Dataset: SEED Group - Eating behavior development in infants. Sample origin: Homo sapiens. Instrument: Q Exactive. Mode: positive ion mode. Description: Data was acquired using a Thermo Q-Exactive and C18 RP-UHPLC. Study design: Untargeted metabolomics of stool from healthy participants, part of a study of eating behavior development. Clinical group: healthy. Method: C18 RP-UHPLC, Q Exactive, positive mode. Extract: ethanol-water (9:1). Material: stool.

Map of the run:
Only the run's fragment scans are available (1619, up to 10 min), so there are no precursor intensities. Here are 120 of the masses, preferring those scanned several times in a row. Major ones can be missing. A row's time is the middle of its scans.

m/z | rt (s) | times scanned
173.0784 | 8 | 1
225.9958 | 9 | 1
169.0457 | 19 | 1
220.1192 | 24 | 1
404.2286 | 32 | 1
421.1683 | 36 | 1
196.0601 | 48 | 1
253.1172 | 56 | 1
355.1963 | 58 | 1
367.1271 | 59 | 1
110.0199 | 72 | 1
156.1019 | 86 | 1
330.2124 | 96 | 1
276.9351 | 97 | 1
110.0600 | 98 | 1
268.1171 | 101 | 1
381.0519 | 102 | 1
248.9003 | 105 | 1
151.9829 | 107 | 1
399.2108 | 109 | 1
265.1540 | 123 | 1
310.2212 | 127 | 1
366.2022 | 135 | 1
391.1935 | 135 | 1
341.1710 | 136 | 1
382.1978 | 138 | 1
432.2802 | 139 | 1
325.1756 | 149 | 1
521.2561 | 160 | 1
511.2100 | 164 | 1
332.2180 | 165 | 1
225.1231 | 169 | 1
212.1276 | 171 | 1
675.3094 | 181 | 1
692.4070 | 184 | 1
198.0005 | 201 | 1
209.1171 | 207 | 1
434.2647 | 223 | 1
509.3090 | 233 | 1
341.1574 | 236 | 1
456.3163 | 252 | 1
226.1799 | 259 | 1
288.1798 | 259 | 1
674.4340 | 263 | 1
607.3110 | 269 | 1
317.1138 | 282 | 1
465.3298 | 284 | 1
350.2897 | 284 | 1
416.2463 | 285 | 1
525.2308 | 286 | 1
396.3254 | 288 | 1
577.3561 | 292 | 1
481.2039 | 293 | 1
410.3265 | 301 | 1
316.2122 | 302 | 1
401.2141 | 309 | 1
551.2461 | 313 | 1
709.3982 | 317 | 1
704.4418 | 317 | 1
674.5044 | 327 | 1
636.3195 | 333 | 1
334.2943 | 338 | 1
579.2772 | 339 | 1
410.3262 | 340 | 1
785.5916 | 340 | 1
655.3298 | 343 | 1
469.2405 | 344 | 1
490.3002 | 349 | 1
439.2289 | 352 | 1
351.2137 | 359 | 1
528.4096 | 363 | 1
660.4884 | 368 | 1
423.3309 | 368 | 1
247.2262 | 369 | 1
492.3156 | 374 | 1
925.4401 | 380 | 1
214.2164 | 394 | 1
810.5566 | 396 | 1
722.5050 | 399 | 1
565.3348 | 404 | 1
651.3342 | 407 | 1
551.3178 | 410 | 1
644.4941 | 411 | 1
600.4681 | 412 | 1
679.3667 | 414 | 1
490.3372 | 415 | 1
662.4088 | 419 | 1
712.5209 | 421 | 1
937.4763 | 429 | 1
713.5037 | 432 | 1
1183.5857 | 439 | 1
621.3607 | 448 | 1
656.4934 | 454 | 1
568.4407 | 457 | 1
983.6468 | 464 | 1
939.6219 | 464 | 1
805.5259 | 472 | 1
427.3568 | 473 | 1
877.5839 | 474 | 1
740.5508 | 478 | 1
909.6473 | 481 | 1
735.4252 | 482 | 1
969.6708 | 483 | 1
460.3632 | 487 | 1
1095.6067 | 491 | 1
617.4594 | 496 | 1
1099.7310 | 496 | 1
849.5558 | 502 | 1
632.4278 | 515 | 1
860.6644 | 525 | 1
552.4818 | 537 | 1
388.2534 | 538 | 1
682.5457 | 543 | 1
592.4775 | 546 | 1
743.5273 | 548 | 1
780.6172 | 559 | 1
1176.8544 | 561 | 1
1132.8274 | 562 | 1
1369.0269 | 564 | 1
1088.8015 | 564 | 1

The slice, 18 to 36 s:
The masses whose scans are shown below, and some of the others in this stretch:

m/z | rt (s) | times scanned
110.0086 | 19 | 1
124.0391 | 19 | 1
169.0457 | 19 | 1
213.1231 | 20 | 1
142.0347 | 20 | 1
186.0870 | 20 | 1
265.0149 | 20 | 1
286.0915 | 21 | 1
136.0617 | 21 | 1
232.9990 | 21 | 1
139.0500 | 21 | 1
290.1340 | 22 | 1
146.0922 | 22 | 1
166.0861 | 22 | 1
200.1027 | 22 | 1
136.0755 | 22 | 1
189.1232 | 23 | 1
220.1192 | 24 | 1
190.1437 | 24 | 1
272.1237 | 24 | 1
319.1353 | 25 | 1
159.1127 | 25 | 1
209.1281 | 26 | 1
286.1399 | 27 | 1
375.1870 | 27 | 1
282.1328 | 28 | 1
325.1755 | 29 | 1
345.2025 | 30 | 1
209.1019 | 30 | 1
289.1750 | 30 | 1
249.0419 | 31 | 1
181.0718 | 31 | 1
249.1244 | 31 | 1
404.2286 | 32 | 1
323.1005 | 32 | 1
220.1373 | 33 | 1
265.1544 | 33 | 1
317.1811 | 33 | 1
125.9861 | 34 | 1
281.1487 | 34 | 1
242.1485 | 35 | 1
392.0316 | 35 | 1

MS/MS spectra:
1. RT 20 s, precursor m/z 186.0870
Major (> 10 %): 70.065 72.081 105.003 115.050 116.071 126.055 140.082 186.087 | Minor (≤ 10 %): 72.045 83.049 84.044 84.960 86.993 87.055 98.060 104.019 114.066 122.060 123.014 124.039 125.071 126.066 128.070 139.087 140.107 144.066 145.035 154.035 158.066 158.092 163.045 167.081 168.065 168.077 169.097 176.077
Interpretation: C7H12N3O3+; most likely C7H11N3O3 as [M+H]+. No structure assigned.

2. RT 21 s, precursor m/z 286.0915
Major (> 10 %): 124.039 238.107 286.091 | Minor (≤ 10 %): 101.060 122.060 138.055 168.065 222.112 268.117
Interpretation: Ion formula probably C12H16NO7+.
Chance of each structure: 0.07 N-Glucosylnicotinate, O=C(O)c1ccc[n+](C2OC(CO)C(O)C(O)C2O)c1 as [M]+ | 0.03 O=C(OC1OC(CO)C(O)C(O)C1O)c1cccnc1 as [M+H]+ (in silico) | 0.90 something else

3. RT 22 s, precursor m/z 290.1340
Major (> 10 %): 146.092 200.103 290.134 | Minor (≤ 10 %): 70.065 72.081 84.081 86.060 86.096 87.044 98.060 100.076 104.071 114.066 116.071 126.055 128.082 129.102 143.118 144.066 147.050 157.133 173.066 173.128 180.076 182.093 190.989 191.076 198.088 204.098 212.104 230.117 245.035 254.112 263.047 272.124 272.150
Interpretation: Composition C11H20N3O6+; not identified further.

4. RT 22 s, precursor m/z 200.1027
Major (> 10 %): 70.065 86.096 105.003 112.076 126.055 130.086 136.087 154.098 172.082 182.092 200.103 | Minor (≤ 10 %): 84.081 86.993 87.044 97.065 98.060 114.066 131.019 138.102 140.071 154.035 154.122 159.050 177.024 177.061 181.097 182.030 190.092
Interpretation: Composition C8H14N3O3+; not identified further.

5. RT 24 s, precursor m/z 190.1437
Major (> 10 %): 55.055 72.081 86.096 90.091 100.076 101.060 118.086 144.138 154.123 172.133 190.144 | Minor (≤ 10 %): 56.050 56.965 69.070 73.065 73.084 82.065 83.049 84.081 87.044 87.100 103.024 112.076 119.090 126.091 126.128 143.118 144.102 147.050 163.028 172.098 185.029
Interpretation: C9H20NO3+; most likely C9H19NO3 as [M+H]+. No structure assigned.
Chance of each structure for C9H19NO3 [M+H]+: 0.08 CC(O)C(C)NCCCCC(=O)O (in silico) | 0.07 5-(4-hydroxybutylamino)pentanoic acid, O=C(O)CCCCNCCCCO | 0.85 something else

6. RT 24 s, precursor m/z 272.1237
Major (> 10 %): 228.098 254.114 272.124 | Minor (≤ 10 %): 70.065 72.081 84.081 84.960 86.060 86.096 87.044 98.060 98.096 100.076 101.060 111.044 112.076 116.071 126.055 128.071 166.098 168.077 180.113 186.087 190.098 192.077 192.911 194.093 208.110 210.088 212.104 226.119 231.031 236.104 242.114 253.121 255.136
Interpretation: Composition C11H18N3O5+; not identified further.

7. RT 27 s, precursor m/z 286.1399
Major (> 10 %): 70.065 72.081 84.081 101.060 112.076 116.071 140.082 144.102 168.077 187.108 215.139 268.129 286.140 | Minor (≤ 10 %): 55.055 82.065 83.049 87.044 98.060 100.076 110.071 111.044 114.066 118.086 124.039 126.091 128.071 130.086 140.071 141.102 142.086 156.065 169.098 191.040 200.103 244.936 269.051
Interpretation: Ion formula probably C12H20N3O5+.

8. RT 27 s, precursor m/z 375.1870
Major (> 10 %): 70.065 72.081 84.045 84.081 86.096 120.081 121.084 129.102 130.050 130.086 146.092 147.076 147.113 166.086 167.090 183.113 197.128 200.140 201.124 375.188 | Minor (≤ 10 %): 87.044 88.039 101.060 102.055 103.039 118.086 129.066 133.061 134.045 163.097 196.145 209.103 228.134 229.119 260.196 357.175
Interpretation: C15H27N4O7+; most likely C15H26N4O7 as [M+H]+. No structure assigned.

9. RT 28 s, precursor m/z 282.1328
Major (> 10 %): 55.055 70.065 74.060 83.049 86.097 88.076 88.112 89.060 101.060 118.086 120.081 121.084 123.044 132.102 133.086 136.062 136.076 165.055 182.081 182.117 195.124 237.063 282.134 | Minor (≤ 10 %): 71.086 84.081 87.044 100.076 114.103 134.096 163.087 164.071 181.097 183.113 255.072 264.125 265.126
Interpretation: Ion formula probably C14H20NO5+.

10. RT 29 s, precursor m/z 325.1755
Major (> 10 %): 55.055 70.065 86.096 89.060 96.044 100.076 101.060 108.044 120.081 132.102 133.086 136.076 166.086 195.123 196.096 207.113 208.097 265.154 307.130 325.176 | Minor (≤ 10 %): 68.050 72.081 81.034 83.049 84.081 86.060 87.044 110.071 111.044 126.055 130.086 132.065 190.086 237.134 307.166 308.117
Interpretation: Ion formula probably C16H25N2O5+.

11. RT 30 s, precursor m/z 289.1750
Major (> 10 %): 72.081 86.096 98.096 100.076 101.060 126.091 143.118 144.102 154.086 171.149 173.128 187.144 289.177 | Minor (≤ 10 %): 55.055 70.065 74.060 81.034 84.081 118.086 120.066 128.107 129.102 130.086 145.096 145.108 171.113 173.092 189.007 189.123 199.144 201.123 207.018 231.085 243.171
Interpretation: C13H25N2O5+; most likely C13H24N2O5 as [M+H]+. No structure assigned.

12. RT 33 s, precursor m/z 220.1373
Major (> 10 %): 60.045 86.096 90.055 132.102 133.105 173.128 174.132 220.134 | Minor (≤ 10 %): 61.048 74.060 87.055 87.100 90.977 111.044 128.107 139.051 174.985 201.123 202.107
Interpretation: [M+H]+ of C9H18N2O4; a weak lead is Serylleucine, CC(C)CC(NC(=O)C(N)CO)C(=O)O or something close to it. Class: Carboxylic acids and derivatives. The selected precursor is its M+1 isotope peak.

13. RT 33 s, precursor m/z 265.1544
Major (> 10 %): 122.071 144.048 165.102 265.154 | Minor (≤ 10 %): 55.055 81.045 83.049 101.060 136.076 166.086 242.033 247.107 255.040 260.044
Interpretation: Ion formula probably C14H21N2O3+. A better scan would help confirm this.

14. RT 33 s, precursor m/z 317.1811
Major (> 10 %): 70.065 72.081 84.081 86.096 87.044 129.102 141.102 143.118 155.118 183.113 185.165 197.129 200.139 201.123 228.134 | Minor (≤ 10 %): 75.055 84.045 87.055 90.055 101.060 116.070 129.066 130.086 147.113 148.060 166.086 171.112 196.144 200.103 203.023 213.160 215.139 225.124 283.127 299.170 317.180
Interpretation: C13H25N4O5+; most likely C13H24N4O5 as [M+H]+. No structure assigned.

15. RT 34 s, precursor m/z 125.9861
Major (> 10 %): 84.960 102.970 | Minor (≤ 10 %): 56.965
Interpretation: Reads as calcium adduct ion (CaC3H4NO2+).

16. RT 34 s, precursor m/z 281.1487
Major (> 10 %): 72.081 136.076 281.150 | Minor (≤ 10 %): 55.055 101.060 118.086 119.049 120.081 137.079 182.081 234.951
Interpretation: [M+H]+ of C14H20N2O4; a weak lead is Val-Tyr, CC(C)C(N)C(=O)NC(Cc1ccc(O)cc1)C(=O)O or something close to it. Class: Carboxylic acids and derivatives.
Chance of each structure for C14H20N2O4 [M+H]+: 0.22 Val-Tyr, CC(C)C(N)C(=O)NC(Cc1ccc(O)cc1)C(=O)O | 0.05 Tyrosyl-Valine, CC(C)C(NC(=O)C(N)Cc1ccc(O)cc1)C(=O)O | 0.73 something else

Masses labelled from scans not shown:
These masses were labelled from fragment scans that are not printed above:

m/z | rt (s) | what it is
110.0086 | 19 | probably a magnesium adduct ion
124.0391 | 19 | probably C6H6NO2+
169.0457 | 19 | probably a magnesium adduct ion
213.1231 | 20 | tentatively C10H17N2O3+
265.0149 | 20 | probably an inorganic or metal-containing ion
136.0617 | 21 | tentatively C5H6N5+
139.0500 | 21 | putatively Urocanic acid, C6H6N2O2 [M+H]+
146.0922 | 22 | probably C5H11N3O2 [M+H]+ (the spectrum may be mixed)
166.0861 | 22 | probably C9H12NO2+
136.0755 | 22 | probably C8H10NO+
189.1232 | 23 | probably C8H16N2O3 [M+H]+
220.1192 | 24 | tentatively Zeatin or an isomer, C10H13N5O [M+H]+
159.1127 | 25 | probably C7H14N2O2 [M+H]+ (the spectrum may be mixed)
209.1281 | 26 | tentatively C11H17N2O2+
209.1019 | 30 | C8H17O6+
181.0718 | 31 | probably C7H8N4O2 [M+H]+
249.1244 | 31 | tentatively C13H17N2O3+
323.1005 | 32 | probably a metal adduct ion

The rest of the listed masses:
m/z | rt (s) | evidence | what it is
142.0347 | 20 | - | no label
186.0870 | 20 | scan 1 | probably C7H11N3O3 [M+H]+
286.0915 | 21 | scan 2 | tentatively C12H16NO7+
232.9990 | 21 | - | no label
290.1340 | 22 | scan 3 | C11H20N3O6+
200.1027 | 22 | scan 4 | C8H14N3O3+
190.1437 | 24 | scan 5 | probably C9H19NO3 [M+H]+
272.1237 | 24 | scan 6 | C11H18N3O5+
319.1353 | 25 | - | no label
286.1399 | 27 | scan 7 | tentatively C12H20N3O5+
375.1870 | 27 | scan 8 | probably C15H26N4O7 [M+H]+
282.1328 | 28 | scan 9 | tentatively C14H20NO5+
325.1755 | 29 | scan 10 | tentatively C16H25N2O5+
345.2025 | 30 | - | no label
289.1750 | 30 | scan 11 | probably C13H24N2O5 [M+H]+
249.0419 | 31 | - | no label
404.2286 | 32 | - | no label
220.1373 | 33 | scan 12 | perhaps an isotope peak of C9H19N2O4+
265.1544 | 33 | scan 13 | tentatively C14H21N2O3+
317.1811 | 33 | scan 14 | probably C13H24N4O5 [M+H]+
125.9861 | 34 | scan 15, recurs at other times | probably a calcium adduct ion (perhaps background, or a peak's tail)
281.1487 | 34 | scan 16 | tentatively Val-Tyr or an isomer, C14H20N2O4 [M+H]+
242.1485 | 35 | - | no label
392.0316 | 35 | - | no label